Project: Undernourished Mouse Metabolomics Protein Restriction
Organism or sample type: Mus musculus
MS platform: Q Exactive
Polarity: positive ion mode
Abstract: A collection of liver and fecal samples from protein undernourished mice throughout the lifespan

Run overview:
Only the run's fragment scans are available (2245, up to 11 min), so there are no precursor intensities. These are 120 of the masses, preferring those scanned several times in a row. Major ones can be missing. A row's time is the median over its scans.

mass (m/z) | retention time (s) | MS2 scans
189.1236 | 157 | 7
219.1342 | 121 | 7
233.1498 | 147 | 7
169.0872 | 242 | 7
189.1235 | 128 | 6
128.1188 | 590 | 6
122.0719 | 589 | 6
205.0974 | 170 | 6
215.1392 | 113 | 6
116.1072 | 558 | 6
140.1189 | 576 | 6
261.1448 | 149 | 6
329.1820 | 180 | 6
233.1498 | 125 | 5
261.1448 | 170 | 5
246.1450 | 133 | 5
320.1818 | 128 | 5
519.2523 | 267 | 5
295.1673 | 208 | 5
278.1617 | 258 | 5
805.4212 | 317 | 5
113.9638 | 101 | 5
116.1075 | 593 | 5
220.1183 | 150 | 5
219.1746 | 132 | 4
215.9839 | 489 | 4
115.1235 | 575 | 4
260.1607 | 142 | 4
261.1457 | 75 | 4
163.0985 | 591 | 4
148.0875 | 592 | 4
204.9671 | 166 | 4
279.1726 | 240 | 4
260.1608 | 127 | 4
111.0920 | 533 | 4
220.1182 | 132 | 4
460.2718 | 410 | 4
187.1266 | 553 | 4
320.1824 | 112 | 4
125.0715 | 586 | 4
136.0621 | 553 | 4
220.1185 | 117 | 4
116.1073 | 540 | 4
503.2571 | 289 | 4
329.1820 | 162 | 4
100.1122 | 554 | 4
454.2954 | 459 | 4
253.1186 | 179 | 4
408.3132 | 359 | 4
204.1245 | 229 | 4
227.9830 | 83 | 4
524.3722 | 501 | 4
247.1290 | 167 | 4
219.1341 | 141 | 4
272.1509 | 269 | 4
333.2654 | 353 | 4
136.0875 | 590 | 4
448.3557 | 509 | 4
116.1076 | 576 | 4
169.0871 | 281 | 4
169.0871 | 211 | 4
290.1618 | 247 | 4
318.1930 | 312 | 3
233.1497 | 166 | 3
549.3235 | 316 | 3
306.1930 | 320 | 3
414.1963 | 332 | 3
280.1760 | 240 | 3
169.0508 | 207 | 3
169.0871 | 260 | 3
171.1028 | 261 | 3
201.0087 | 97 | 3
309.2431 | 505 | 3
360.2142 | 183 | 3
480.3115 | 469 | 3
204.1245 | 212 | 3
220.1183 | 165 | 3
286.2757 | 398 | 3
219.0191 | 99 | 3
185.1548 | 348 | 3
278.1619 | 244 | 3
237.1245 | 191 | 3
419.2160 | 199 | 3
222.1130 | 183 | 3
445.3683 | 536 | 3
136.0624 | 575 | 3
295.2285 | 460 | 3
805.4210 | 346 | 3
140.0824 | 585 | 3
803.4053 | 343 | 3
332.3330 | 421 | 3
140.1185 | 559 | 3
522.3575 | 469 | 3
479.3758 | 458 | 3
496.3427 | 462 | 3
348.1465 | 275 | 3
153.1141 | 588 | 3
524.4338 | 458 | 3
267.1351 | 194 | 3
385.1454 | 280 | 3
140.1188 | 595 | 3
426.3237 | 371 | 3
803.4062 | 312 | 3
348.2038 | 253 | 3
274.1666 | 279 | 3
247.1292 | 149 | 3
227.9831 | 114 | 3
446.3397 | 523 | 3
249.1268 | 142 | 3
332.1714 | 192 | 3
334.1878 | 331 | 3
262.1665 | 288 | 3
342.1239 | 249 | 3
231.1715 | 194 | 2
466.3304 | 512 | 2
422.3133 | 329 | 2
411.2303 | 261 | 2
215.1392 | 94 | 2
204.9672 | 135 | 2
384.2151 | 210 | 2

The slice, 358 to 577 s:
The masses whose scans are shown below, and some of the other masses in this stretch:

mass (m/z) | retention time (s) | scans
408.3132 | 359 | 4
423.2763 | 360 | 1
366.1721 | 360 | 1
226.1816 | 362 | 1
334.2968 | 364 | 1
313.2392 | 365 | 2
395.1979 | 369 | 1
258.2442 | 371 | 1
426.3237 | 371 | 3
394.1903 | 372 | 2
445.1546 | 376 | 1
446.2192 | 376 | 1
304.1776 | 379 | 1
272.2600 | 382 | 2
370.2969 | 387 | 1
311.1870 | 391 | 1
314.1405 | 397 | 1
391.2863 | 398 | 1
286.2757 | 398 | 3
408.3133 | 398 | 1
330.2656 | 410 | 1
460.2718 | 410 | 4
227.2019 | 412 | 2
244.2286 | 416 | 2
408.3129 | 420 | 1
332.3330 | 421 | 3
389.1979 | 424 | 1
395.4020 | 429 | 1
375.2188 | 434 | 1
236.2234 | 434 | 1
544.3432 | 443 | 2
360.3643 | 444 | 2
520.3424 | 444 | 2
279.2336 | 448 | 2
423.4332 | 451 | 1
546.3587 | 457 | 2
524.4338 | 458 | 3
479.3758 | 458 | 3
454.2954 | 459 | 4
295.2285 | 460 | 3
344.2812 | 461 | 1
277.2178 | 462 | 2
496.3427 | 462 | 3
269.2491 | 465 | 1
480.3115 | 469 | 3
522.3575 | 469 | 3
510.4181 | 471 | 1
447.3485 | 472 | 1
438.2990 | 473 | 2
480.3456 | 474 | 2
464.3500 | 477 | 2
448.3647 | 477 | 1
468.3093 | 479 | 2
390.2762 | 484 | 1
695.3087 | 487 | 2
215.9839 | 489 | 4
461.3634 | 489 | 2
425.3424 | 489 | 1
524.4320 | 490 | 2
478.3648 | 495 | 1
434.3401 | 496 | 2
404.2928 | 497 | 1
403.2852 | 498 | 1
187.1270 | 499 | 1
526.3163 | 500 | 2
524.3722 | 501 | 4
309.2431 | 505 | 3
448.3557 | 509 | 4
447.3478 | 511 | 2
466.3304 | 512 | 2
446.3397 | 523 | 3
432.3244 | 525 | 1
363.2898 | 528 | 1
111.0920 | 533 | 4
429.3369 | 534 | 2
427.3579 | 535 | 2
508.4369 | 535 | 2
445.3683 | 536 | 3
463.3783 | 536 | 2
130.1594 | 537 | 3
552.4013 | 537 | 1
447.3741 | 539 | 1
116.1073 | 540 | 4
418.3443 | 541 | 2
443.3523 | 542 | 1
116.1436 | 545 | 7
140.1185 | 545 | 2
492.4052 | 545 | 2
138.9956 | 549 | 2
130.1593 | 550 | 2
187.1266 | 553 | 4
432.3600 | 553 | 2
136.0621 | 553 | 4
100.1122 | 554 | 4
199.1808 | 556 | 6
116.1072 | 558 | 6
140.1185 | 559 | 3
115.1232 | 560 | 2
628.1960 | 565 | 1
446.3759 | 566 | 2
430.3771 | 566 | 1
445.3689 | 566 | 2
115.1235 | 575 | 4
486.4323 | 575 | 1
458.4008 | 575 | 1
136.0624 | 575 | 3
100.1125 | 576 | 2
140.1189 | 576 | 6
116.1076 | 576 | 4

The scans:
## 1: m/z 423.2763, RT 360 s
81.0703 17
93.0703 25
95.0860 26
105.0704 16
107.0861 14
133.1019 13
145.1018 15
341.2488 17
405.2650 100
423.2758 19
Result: Level 3: related to the [M+H]+ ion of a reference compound, CC(CCC(=O)O)C1CCC2C3CC(=O)C4CC(O)CCC4(C)C3CCC12C, with +O2 (+31.9898 Da). So [M+H]+ of C24H38O6. The link is tentative.
Peaks: 423.2758 C24H39O6+ precursor; 405.2650 C24H37O5+ (loss of H2O); 145.1018 C11H13+; 133.1019 C10H13+; 107.0861 C8H11+; 105.0704 C8H9+; 95.0860 C7H11+; 93.0703 C7H9+; 81.0703 C6H9+

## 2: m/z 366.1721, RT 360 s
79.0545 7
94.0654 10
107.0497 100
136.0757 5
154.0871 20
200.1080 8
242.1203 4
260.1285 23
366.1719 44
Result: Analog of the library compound (Cc1c(O)ccc2c1OCC(c1ccc(O)cc1)C2c1ccc(O)cc1); mass difference +17.0265, +H3N. That gives C22H24NO4+. Treat the relationship as a lead only.
Peaks: 366.1719 C22H24NO4+ precursor; 260.1285 C15H18NO3+ (loss of C7H6O); 242.1203 C15H16NO2+ (loss of C7H8O2); 154.0871 C8H12NO2+; 136.0757 C8H10NO+; 107.0497 C7H7O+; 94.0654 C6H8N+; 79.0545 C6H7+

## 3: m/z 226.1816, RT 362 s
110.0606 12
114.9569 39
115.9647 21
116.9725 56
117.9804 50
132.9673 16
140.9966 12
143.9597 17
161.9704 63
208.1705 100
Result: Ion C13H24NO2+, likely [M+H]+ of C13H23NO2; structure open. Much of the strong signal is not assigned to this ion.

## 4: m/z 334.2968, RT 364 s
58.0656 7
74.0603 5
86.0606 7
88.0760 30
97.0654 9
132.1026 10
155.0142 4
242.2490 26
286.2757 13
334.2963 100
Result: Ion formula C18H40NO4+; adduct and structure open. Confidence 0.97. Class: Organonitrogen compounds.
Peaks: 334.2963 C18H40NO4+ precursor; 286.2757 C17H36NO2+ (loss of CH4O2); 242.2490 C15H32NO+ (loss of C3H8O3); 132.1026 C6H14NO2+; 97.0654 C6H9O+; 88.0760 C4H10NO+; 86.0606 C4H8NO+; 74.0603 C3H8NO+; 58.0656 C3H8N+

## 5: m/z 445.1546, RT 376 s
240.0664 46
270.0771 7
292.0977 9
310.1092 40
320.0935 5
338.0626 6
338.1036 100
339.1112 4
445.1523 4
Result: Formula candidates: C20H29O9S+ 0.10. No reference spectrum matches.

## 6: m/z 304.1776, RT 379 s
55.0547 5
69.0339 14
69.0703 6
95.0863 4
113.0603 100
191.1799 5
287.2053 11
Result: [M+NH4]+ of C14H22O6; best candidate, uncertain: C=C(C)C(=O)OCCOCCOCCOC(=O)C(=C)C. Confidence 0.54.
Peaks: 113.0603 C6H9O2+ (loss of C8H17NO4); 95.0863 C7H11+; 69.0703 C5H9+; 69.0339 C4H5O+; 55.0547 C4H7+
Chance of each structure for C14H22O6 [M+NH4]+: 54% C=C(C)C(=O)OCCOCCOCCOC(=O)C(=C)C; 46% none of these

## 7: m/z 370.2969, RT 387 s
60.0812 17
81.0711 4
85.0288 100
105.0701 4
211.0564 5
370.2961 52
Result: Ion C21H40NO4+, likely [M]+ of C21H40NO4; structure open. Confidence 0.87. Class: Fatty Acyls.
Peaks: 370.2961 C21H40NO4+ precursor; 105.0701 C8H9+; 85.0288 C4H5O2+; 81.0711 C6H9+; 60.0812 C3H10N+

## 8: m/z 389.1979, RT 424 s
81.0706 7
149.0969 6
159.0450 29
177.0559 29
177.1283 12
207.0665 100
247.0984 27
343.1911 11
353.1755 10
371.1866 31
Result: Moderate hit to 10-(4-hydroxy-6-methoxy-7-methyl-3-oxo-1H-2-benzofuran-5-yl)-4,8-dimethyldeca-4,8-dienoic acid, COc1c(C)c2c(c(O)c1CC=C(C)CCC=C(C)CCC(=O)O)C(=O)OC2; C22H28O6 as [M+H]+. The formula is firmer than the structure.
Peaks: 371.1866 C22H27O5+ (loss of H2O); 353.1755 C22H25O4+ (loss of 2 H2O); 343.1911 C21H27O4+ (loss of CH2O2); 247.0984 C14H15O4+ (loss of C8H14O2); 207.0665 C11H11O4+ (loss of C11H18O2); 177.1283 C12H17O+; 177.0559 C10H9O3+; 159.0450 C10H7O2+; 81.0706 C6H9+

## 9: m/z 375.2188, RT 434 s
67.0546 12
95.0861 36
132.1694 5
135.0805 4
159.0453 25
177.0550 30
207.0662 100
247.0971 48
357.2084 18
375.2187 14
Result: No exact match. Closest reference: 10-(4-hydroxy-6-methoxy-7-methyl-3-oxo-1H-2-benzofuran-5-yl)-4,8-dimethyldeca-4,8-dienoic acid, COc1c(C)c2c(c(O)c1CC=C(C)CCC=C(C)CCC(=O)O)C(=O)OC2 ([M+H-H2O]+ 371.1853), shifted by +4.0313 (+H4). Ion formula C22H31O5+. The link is tentative.
Peaks: 375.2187 C22H31O5+ precursor; 357.2084 C22H29O4+ (loss of H2O); 247.0971 C14H15O4+ (loss of C8H16O); 207.0662 C11H11O4+ (loss of C11H20O); 177.0550 C10H9O3+ (loss of C12H22O2); 159.0453 C10H7O2+; 135.0805 C9H11O+; 95.0861 C7H11+

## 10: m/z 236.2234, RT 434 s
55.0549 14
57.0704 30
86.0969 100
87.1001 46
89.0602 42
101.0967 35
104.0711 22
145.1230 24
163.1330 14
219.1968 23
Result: Ion formula C12H30NO3+; adduct and structure open. This scan alone may not settle the call. Confidence 0.92.
Peaks: 219.1968 C12H27O3+ (loss of NH3); 163.1330 C8H19O3+ (loss of C4H11N); 101.0967 C6H13O+; 57.0704 C4H9+; 55.0549 C4H7+

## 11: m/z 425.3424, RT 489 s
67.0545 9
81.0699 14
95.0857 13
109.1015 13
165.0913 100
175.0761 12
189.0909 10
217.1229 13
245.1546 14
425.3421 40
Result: [M+H]+ of C29H44O2; best candidate, uncertain: alpha-Tocotrienol, CC(C)=CCCC(C)=CCCC(C)=CCCC1(C)CCc2c(C)c(O)c(C)c(C)c2O1. Confidence 0.50. Class: Prenol lipids.
Peaks: 425.3421 C29H45O2+ precursor; 245.1546 C16H21O2+ (loss of C13H24); 217.1229 C14H17O2+; 189.0909 C12H13O2+; 175.0761 C11H11O2+; 165.0913 C10H13O2+; 109.1015 C8H13+; 95.0857 C7H11+; 81.0699 C6H9+; 67.0545 C5H7+
Chance of each structure: 50% alpha-Tocotrienol, CC(C)=CCCC(C)=CCCC(C)=CCCC1(C)CCc2c(C)c(O)c(C)c(C)c2O1 as [M+H]+; 10% C=C(CCC=C(C)CCC=C(C)CCC=C(C)C)CCc1c(C)c(O)c(C)c(C)c1O as [M+H]+; 6% 13'-carboxy-alpha-tocopherol, Cc1c(C)c2c(c(C)c1O)CCC(C)(CCCC(C)CCCC(C)CCCC(C)C(=O)O)O2 as [M+H-2H2O]+; 4% C=CC(=C(C)CCC=C(C)CCCC(C)C)C1(C)CCc2c(C)c(O)c(C)c(C)c2O1 as [M+H]+; 4% CC(C)=CCCC(C)=CCCC(C)=CCCC(C)(O)CCc1c(C)c(O)c(C)c(C)c1O as [M+H-H2O]+; 26% none of these

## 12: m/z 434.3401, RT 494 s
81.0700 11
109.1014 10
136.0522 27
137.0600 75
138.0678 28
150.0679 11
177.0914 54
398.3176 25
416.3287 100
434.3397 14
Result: Formula only (level 4): C25H43N3O3, [M+H]+.
Peaks: 434.3397 C25H44N3O3+ precursor; 416.3287 C25H42N3O2+ (loss of H2O); 398.3176 C25H40N3O+ (loss of 2 H2O); 177.0914 C11H13O2+; 137.0600 C8H9O2+; 109.1014 C8H13+; 81.0700 C6H9+

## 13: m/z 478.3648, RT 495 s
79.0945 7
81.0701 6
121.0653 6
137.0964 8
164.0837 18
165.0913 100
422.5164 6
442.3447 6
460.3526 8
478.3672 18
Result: Tentative composition C29H49O5+. The selected precursor is its M+1 isotope peak. Confidence 0.52.

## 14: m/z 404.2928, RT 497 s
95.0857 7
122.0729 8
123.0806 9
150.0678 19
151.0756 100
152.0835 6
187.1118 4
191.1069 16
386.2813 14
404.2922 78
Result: C23H38N3O3+ fits the precursor's mass; [M+H]+ of C23H37N3O3. Structure not assigned.
Peaks: 404.2922 C23H38N3O3+ precursor; 386.2813 C23H36N3O2+ (loss of H2O); 191.1069 C12H15O2+; 187.1118 C13H15O+; 151.0756 C9H11O2+; 150.0678 C7H8N3O+; 123.0806 C8H11O+; 95.0857 C7H11+

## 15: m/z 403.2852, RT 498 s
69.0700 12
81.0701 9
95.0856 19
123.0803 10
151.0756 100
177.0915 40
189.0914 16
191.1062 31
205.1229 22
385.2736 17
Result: Ion formula C25H39O4+; adduct and structure open. Confidence 0.99.
Peaks: 385.2736 C25H37O3+ (loss of H2O); 205.1229 C13H17O2+ (loss of C12H22O2); 191.1062 C12H15O2+; 189.0914 C12H13O2+; 177.0915 C11H13O2+; 151.0756 C9H11O2+; 123.0803 C8H11O+; 95.0856 C7H11+; 81.0701 C6H9+; 69.0700 C5H9+

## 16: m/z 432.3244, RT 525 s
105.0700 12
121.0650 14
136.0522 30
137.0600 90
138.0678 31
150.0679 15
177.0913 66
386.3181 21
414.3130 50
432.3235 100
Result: Formula C25H41N3O3 ([M+H]+), rings plus double bonds: 7. No structure assigned.
Peaks: 432.3235 C25H42N3O3+ precursor; 414.3130 C25H40N3O2+ (loss of H2O); 386.3181 C24H40N3O+ (loss of CH2O2); 177.0913 C11H13O2+; 137.0600 C8H9O2+; 121.0650 C8H9O+; 105.0700 C8H9+

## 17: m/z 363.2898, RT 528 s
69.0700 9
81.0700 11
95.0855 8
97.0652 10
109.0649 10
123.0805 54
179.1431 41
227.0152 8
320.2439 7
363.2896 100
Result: Ion formula C23H39O3+; adduct and structure open. Confidence 1.00.
Peaks: 363.2896 C23H39O3+ precursor; 179.1431 C12H19O+ (loss of C11H20O2); 123.0805 C8H11O+; 109.0649 C7H9O+; 97.0652 C6H9O+; 95.0855 C7H11+; 81.0700 C6H9+; 69.0700 C5H9+

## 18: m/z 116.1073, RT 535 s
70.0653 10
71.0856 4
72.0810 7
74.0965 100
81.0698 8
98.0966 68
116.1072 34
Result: Ion formula C6H14NO+; adduct and structure open. Confidence 1.00.
Peaks: 116.1072 C6H14NO+ precursor; 98.0966 C6H12N+ (loss of H2O); 81.0698 C6H9+ (loss of H2O + NH3); 74.0965 C4H12N+ (loss of C2H2O); 72.0810 C4H10N+ (loss of C2H4O); 71.0856 C5H11+ (loss of CH3NO); 70.0653 C4H8N+ (loss of C2H6O)

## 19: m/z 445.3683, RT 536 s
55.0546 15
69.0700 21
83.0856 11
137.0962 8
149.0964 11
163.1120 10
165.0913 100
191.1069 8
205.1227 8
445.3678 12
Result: Level 3: related to the [M+H]+ ion of alpha-TOCHOPHERYL ACETATE, CC(=O)Oc1c(C)c(C)c2c(c1C)CCC(C)(CCCC(C)CCCC(C)CCCC(C)C)O2, with -C2H4 (-28.0313 Da). Likely C29H48O3, observed as [M+H]+. Treat the relationship as a lead only.
Peaks: 445.3678 C29H49O3+ precursor; 165.0913 C10H13O2+; 149.0964 C10H13O+; 137.0962 C9H13O+; 83.0856 C6H11+; 69.0700 C5H9+; 55.0546 C4H7+

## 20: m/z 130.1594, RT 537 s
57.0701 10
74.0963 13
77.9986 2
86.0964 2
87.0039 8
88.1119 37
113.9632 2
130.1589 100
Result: Ion formula C8H20N+; adduct and structure open. Confidence 1.00.
Peaks: 130.1589 C8H20N+ precursor; 88.1119 C5H14N+ (loss of C3H6); 86.0964 C5H12N+ (loss of C3H8); 74.0963 C4H12N+ (loss of C4H8); 57.0701 C4H9+ (loss of C4H11N)

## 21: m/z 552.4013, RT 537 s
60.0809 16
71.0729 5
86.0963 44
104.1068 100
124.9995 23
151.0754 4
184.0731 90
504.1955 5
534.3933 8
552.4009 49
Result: Ion C28H59NO7P+, likely [M+H]+ of C28H58NO7P; structure open. Confidence 0.97.
Peaks: 552.4009 C28H59NO7P+ precursor; 534.3933 C28H57NO6P+ (loss of H2O); 184.0731 C5H15NO4P+; 151.0754 C9H11O2+; 124.9995 C2H6O4P+; 104.1068 C5H14NO+; 86.0963 C5H12N+; 60.0809 C3H10N+

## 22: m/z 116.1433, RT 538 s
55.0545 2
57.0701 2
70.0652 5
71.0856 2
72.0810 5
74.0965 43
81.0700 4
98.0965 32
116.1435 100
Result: Ion C7H18N+, likely [M+H]+ of C7H17N; structure open. Confidence 0.99.
Peaks: 116.1435 C7H18N+ precursor; 74.0965 C4H12N+ (loss of C3H6); 72.0810 C4H10N+ (loss of C3H8); 71.0856 C5H11+ (loss of C2H7N); 57.0701 C4H9+ (loss of C3H9N); 55.0545 C4H7+
Chance of each structure for C7H17N [M+H]+: 10% N,N-diethylpropan-2-amine, CCN(CC)C(C)C; 6% CCCN(CC)CC; 84% none of these

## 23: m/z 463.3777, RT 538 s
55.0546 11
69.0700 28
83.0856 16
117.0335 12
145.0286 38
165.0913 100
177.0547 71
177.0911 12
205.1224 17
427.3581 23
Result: Ion C29H51O4+, likely [M+H]+ of C29H50O4; structure open. Confidence 0.97. Class: Prenol lipids.
Peaks: 427.3581 C29H47O2+ (loss of 2 H2O); 205.1224 C13H17O2+; 177.0911 C11H13O2+; 177.0547 C10H9O3+; 165.0913 C10H13O2+; 145.0286 C9H5O2+; 117.0335 C8H5O+; 83.0856 C6H11+; 69.0700 C5H9+; 55.0546 C4H7+
Chance of each structure for C29H50O4 [M+H]+: 17% Cc1c(C)c2c(c(C)c1O)CCC(C)(CCCC(C)CCCC(C)(O)CCCC(C)(C)O)O2; 5% CC1=C(C)C(=O)C(CCC(C)(O)CCCC(C)CCCC(C)CCCC(C)CO)=C(C)C1=O; 5% Cc1c(C)c2c(c(C)c1O)CCC(C)(CCCC(C)CC(O)CC(C)CCCC(C)(C)O)O2; 73% none of these

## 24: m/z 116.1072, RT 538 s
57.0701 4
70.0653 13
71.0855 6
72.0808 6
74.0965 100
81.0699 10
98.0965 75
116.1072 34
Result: Ion formula C6H14NO+; adduct and structure open. Confidence 1.00.
Peaks: 116.1072 C6H14NO+ precursor; 98.0965 C6H12N+ (loss of H2O); 81.0699 C6H9+ (loss of H2O + NH3); 74.0965 C4H12N+ (loss of C2H2O); 72.0808 C4H10N+ (loss of C2H4O); 71.0855 C5H11+ (loss of CH3NO); 70.0653 C4H8N+ (loss of C2H6O); 57.0701 C4H9+ (loss of C2H5NO)

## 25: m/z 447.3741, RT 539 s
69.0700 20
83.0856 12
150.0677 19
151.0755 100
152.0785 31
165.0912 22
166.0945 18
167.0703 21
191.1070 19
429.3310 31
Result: Fragments with one fitting formula: 83.0856 C6H11+, 69.0700 C5H9+. No formula scored well. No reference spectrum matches.

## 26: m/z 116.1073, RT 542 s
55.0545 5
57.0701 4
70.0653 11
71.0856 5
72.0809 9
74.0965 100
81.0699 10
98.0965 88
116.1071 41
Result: Ion formula C6H14NO+; adduct and structure open. Confidence 1.00.
Peaks: 116.1071 C6H14NO+ precursor; 98.0965 C6H12N+ (loss of H2O); 81.0699 C6H9+ (loss of H2O + NH3); 74.0965 C4H12N+ (loss of C2H2O); 72.0809 C4H10N+ (loss of C2H4O); 71.0856 C5H11+ (loss of CH3NO); 70.0653 C4H8N+ (loss of C2H6O); 57.0701 C4H9+ (loss of C2H5NO); 55.0545 C4H7+ (loss of C2H7NO)

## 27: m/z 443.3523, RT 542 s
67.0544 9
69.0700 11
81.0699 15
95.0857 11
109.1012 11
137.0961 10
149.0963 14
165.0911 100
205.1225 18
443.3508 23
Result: Ion formula C29H47O3+; adduct and structure open. Confidence 1.00.
Peaks: 443.3508 C29H47O3+ precursor; 205.1225 C13H17O2+; 165.0911 C10H13O2+; 149.0963 C10H13O+; 137.0961 C9H13O+; 109.1012 C8H13+; 95.0857 C7H11+; 81.0699 C6H9+; 69.0700 C5H9+; 67.0544 C5H7+

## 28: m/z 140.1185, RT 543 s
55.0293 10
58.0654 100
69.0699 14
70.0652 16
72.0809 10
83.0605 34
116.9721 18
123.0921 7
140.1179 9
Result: Ion C7H14N3+, likely [M+H]+ of C7H13N3; structure open. Confidence 0.94.
Peaks: 140.1179 C7H14N3+ precursor; 123.0921 C7H11N2+ (loss of NH3); 83.0605 C4H7N2+ (loss of C3H7N); 72.0809 C4H10N+ (loss of C3H4N2); 70.0652 C4H8N+ (loss of C3H6N2); 69.0699 C5H9+ (loss of C2H5N3); 58.0654 C3H8N+ (loss of C4H6N2); 55.0293 C2H3N2+ (loss of C5H11N)
Chance of each structure for C7H13N3 [M+H]+: 23% Triazabicyclodecene, C1CN=C2NCCCN2C1; 77% none of these

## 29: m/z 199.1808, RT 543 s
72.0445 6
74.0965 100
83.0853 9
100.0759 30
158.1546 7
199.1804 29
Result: Ion C11H23N2O+, likely [M+H]+ of C11H22N2O; structure open. Confidence 0.96.
Peaks: 199.1804 C11H23N2O+ precursor; 158.1546 C9H20NO+ (loss of C2H3N); 100.0759 C5H10NO+ (loss of C6H13N); 83.0853 C6H11+ (loss of C5H12N2O); 74.0965 C4H12N+ (loss of C7H11NO); 72.0445 C3H6NO+ (loss of C8H17N)
Chance of each structure for C11H22N2O [M+H]+: 20% 3-cyclohexyl-1,1-diethylurea, CCN(CC)C(=O)NC1CCCCC1; 80% none of these

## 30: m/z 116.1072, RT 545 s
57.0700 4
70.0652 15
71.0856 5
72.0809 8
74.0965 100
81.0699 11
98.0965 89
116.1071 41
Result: Ion formula C6H14NO+; adduct and structure open. Confidence 1.00.
Peaks: 116.1071 C6H14NO+ precursor; 98.0965 C6H12N+ (loss of H2O); 81.0699 C6H9+ (loss of H2O + NH3); 74.0965 C4H12N+ (loss of C2H2O); 72.0809 C4H10N+ (loss of C2H4O); 71.0856 C5H11+ (loss of CH3NO); 70.0652 C4H8N+ (loss of C2H6O); 57.0700 C4H9+ (loss of C2H5NO)

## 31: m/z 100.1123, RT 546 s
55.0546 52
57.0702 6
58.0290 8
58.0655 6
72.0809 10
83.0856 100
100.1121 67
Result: Ion formula C6H14N+; adduct and structure open. Confidence 1.00.
Peaks: 100.1121 C6H14N+ precursor; 83.0856 C6H11+ (loss of NH3); 72.0809 C4H10N+ (loss of C2H4); 58.0655 C3H8N+ (loss of C3H6); 57.0702 C4H9+ (loss of C2H5N); 55.0546 C4H7+ (loss of C2H7N)

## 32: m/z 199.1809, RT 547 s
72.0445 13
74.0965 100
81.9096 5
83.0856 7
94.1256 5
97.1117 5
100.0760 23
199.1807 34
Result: Ion C11H23N2O+, likely [M+H]+ of C11H22N2O; structure open. Confidence 0.95. Class: Organic carbonic acids and derivatives.
Peaks: 199.1807 C11H23N2O+ precursor; 100.0760 C5H10NO+ (loss of C6H13N); 83.0856 C6H11+ (loss of C5H12N2O); 74.0965 C4H12N+ (loss of C7H11NO); 72.0445 C3H6NO+ (loss of C8H17N)
Chance of each structure for C11H22N2O [M+H]+: 20% 3-cyclohexyl-1,1-diethylurea, CCN(CC)C(=O)NC1CCCCC1; 80% none of these

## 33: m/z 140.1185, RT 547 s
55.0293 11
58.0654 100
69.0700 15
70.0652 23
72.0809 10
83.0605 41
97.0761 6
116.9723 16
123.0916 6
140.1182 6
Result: Ion C7H14N3+, likely [M+H]+ of C7H13N3; structure open. Confidence 0.95.
Peaks: 140.1182 C7H14N3+ precursor; 123.0916 C7H11N2+ (loss of NH3); 97.0761 C5H9N2+ (loss of C2H5N); 83.0605 C4H7N2+ (loss of C3H7N); 72.0809 C4H10N+ (loss of C3H4N2); 70.0652 C4H8N+ (loss of C3H6N2); 69.0700 C5H9+ (loss of C2H5N3); 58.0654 C3H8N+ (loss of C4H6N2); 55.0293 C2H3N2+ (loss of C5H11N)
Chance of each structure for C7H13N3 [M+H]+: 23% Triazabicyclodecene, C1CN=C2NCCCN2C1; 77% none of these

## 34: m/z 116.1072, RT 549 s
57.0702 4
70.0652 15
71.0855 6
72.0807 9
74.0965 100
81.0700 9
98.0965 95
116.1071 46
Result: Ion formula C6H14NO+; adduct and structure open. Confidence 1.00.
Peaks: 116.1071 C6H14NO+ precursor; 98.0965 C6H12N+ (loss of H2O); 81.0700 C6H9+ (loss of H2O + NH3); 74.0965 C4H12N+ (loss of C2H2O); 72.0807 C4H10N+ (loss of C2H4O); 71.0855 C5H11+ (loss of CH3NO); 70.0652 C4H8N+ (loss of C2H6O); 57.0702 C4H9+ (loss of C2H5NO)

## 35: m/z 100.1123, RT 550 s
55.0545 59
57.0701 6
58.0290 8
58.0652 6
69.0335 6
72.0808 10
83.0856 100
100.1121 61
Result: Ion formula C6H14N+; adduct and structure open. Confidence 1.00. Class: Organonitrogen compounds.
Peaks: 100.1121 C6H14N+ precursor; 83.0856 C6H11+ (loss of NH3); 72.0808 C4H10N+ (loss of C2H4); 58.0652 C3H8N+ (loss of C3H6); 57.0701 C4H9+ (loss of C2H5N); 55.0545 C4H7+ (loss of C2H7N)

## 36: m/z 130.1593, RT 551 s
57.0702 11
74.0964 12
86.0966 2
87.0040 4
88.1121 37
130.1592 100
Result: Ion formula C8H20N+; adduct and structure open. Confidence 1.00. Class: Organonitrogen compounds.
Peaks: 130.1592 C8H20N+ precursor; 88.1121 C5H14N+ (loss of C3H6); 86.0966 C5H12N+ (loss of C3H8); 74.0964 C4H12N+ (loss of C4H8); 57.0702 C4H9+ (loss of C4H11N)

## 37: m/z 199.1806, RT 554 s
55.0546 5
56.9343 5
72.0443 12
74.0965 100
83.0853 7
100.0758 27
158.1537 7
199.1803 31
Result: Ion C11H23N2O+, likely [M+H]+ of C11H22N2O; structure open. Confidence 0.96.
Peaks: 199.1803 C11H23N2O+ precursor; 158.1537 C9H20NO+ (loss of C2H3N); 100.0758 C5H10NO+ (loss of C6H13N); 83.0853 C6H11+ (loss of C5H12N2O); 74.0965 C4H12N+ (loss of C7H11NO); 72.0443 C3H6NO+ (loss of C8H17N); 55.0546 C4H7+ (loss of C7H16N2O)
Chance of each structure for C11H22N2O [M+H]+: 20% 3-cyclohexyl-1,1-diethylurea, CCN(CC)C(=O)NC1CCCCC1; 80% none of these

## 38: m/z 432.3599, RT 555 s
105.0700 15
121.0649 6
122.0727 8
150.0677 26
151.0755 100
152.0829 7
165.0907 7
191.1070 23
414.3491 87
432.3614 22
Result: C26H46N3O2+ fits the precursor's mass; [M+H]+ of C26H45N3O2. Structure not assigned.
Peaks: 432.3614 C26H46N3O2+ precursor; 414.3491 C26H44N3O+ (loss of H2O); 191.1070 C12H15O2+; 152.0829 C7H10N3O+; 151.0755 C9H11O2+; 150.0677 C7H8N3O+; 122.0727 C6H8N3+; 121.0649 C8H9O+; 105.0700 C8H9+

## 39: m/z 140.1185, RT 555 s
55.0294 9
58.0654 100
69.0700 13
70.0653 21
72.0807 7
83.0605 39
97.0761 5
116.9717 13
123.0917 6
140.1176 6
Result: Ion C7H14N3+, likely [M+H]+ of C7H13N3; structure open. Confidence 0.95.
Peaks: 140.1176 C7H14N3+ precursor; 123.0917 C7H11N2+ (loss of NH3); 97.0761 C5H9N2+ (loss of C2H5N); 83.0605 C4H7N2+ (loss of C3H7N); 72.0807 C4H10N+ (loss of C3H4N2); 70.0653 C4H8N+ (loss of C3H6N2); 69.0700 C5H9+ (loss of C2H5N3); 58.0654 C3H8N+ (loss of C4H6N2); 55.0294 C2H3N2+ (loss of C5H11N)
Chance of each structure for C7H13N3 [M+H]+: 23% Triazabicyclodecene, C1CN=C2NCCCN2C1; 77% none of these

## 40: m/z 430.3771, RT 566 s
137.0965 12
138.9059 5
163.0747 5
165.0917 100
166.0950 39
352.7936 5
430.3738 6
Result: Tentative composition C29H49O2+. The selected precursor is its M+1 isotope peak. Confidence 0.79.

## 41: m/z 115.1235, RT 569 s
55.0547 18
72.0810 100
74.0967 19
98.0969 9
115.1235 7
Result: Ion C6H15N2+, likely [M+H]+ of C6H14N2; structure open. Confidence 0.97.
Peaks: 115.1235 C6H15N2+ precursor; 98.0969 C6H12N+ (loss of NH3); 74.0967 C4H12N+ (loss of C2H3N); 72.0810 C4H10N+ (loss of C2H5N); 55.0547 C4H7+ (loss of C2H8N2)

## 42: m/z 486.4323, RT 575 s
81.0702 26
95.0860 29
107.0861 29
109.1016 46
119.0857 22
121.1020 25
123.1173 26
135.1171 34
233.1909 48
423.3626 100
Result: Ion formula C32H56NO2+; adduct and structure open. Confidence 0.95. Class: Prenol lipids.
Peaks: 423.3626 C30H47O+; 233.1909 C16H25O+; 135.1171 C10H15+; 123.1173 C9H15+; 121.1020 C9H13+; 119.0857 C9H11+; 109.1016 C8H13+; 107.0861 C8H11+; 95.0860 C7H11+; 81.0702 C6H9+

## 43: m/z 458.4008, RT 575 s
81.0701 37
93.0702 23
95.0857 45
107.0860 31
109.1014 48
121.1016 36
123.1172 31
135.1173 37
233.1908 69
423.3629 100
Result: Ion C30H52NO2+, likely [M+NH4]+ of C30H48O2; structure open. Confidence 0.78.
Peaks: 423.3629 C30H47O+ (loss of H2O + NH3); 233.1908 C16H25O+; 135.1173 C10H15+; 123.1172 C9H15+; 121.1016 C9H13+; 109.1014 C8H13+; 107.0860 C8H11+; 95.0857 C7H11+; 93.0702 C7H9+; 81.0701 C6H9+

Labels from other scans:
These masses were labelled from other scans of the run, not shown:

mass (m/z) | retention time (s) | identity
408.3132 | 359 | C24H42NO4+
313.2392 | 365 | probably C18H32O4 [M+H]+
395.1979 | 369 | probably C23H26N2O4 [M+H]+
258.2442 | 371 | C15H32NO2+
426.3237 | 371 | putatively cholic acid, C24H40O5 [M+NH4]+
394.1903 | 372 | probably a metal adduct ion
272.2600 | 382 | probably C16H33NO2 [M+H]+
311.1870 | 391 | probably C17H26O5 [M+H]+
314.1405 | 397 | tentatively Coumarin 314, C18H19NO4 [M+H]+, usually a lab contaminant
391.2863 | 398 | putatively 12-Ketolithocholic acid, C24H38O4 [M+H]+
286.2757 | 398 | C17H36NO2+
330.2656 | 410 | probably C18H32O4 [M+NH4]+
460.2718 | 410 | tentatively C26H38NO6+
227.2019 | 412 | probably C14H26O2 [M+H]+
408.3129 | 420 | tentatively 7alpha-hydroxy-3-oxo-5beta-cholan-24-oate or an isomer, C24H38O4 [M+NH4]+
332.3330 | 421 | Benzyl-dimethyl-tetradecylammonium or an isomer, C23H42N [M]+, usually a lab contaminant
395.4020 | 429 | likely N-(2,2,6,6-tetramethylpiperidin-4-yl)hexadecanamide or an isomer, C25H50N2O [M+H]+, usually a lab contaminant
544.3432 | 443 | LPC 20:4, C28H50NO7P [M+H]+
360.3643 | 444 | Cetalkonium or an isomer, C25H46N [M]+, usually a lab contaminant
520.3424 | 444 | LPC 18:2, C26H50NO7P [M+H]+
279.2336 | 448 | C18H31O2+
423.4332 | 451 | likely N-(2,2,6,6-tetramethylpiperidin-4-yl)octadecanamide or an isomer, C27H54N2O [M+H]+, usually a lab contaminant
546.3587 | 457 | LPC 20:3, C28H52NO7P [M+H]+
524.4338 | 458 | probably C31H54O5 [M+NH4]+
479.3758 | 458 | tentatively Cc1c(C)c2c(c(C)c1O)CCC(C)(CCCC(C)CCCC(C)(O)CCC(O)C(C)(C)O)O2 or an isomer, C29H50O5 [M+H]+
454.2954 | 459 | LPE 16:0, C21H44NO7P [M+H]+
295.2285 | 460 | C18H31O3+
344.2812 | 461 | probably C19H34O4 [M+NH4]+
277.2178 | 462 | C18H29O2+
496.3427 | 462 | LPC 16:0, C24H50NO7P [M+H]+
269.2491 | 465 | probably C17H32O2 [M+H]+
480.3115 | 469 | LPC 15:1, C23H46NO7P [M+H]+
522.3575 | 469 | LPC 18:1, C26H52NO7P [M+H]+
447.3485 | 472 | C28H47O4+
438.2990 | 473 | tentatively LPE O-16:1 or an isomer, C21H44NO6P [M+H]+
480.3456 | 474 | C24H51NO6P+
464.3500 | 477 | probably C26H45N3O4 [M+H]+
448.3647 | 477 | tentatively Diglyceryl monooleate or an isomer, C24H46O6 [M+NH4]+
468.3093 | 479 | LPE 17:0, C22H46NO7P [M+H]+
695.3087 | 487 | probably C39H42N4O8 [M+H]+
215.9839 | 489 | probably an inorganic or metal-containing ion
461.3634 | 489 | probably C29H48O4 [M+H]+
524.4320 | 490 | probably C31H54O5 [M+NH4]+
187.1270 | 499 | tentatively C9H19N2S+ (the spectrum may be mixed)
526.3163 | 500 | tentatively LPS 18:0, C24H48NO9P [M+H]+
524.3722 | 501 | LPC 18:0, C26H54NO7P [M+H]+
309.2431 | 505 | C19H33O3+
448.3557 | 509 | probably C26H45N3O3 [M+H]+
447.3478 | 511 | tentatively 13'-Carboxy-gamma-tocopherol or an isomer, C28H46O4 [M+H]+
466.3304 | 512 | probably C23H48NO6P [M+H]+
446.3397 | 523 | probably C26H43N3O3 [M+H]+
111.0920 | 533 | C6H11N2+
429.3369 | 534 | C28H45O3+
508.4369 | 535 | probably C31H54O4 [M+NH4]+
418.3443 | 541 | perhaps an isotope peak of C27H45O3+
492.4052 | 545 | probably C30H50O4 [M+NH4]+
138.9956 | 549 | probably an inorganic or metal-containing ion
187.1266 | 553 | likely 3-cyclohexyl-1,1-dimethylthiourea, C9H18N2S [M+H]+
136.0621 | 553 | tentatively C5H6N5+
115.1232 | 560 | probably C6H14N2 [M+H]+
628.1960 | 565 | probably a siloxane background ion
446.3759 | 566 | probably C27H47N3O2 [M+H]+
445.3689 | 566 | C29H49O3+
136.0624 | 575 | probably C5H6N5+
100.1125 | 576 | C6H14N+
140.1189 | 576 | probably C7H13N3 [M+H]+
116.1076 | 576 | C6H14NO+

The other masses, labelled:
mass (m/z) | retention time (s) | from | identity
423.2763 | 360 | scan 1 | probably C24H38O6 [M+H]+
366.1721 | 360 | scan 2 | C22H24NO4+
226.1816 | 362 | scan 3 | probably C13H23NO2 [M+H]+ (the spectrum may be mixed)
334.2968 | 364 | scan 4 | C18H40NO4+
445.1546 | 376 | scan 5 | unassigned
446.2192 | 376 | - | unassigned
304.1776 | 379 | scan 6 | tentatively C=C(C)C(=O)OCCOCCOCCOC(=O)C(=C)C, C14H22O6 [M+NH4]+, usually a lab contaminant
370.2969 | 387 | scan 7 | probably C21H40NO4 [M]+
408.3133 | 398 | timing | probably [M+NH4]+ of the molecule that gives 391.2863 (putatively 12-Ketolithocholic acid)
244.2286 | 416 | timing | probably [M+NH4]+ of the molecule that gives 227.2019 (C14H26O2)
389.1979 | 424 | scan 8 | tentatively 10-(4-hydroxy-6-methoxy-7-methyl-3-oxo-1H-2-benzofuran-5-yl)-4,8-dimethyldeca-4,8-dienoic acid or an isomer, C22H28O6 [M+H]+
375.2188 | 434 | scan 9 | C22H31O5+
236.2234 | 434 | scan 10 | probably C12H30NO3+
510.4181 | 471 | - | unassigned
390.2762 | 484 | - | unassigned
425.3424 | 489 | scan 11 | tentatively alpha-Tocotrienol, C29H44O2 [M+H]+
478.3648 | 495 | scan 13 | perhaps an isotope peak of C29H49O5+
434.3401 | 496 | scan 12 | probably C25H43N3O3 [M+H]+
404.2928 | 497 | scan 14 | probably C23H37N3O3 [M+H]+
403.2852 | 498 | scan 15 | C25H39O4+
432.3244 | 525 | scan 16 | probably C25H41N3O3 [M+H]+
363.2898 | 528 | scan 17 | C23H39O3+
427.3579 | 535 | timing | probably [M+H-2H2O]+ of the molecule that gives 463.3783 (C29H50O4)
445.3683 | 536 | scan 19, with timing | probably [M+H-H2O]+ of the molecule that gives 463.3783 (C29H50O4)
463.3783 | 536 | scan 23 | probably C29H50O4 [M+H]+
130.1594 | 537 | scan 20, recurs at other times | C8H20N+ (perhaps background, or a peak's tail)
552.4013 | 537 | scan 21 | probably C28H58NO7P [M+H]+
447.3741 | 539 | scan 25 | unassigned
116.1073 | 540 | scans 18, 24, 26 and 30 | C6H14NO+
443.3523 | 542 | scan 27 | C29H47O3+
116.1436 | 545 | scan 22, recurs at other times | probably C7H17N [M+H]+ (perhaps background, or a peak's tail)
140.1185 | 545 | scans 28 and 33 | probably C7H13N3 [M+H]+
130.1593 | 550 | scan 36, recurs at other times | C8H20N+ (perhaps background, or a peak's tail)
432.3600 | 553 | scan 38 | probably C26H45N3O2 [M+H]+
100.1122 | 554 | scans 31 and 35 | C6H14N+
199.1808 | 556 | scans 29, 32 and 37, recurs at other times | probably C11H22N2O [M+H]+ (perhaps background, or a peak's tail)
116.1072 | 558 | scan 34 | C6H14NO+
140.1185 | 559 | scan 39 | probably C7H13N3 [M+H]+
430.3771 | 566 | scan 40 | perhaps an isotope peak of C29H49O2+
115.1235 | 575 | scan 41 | probably C6H14N2 [M+H]+
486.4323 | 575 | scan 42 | C32H56NO2+
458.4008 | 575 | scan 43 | probably C30H48O2 [M+NH4]+

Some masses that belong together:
- At 398 s, 2 masses probably come from one molecule, putatively 12-Ketolithocholic acid (C24H38O4): 391.2863 [M+H]+ and 408.3133 [M+NH4]+.
- At 412 s, 2 masses probably come from one molecule, C14H26O2: 227.2019 [M+H]+ and 244.2286 [M+NH4]+.
- At 536 s, 3 masses probably come from one molecule, C29H50O4: 463.3783 [M+H]+, 445.3683 [M+H-H2O]+ and 427.3579 [M+H-2H2O]+.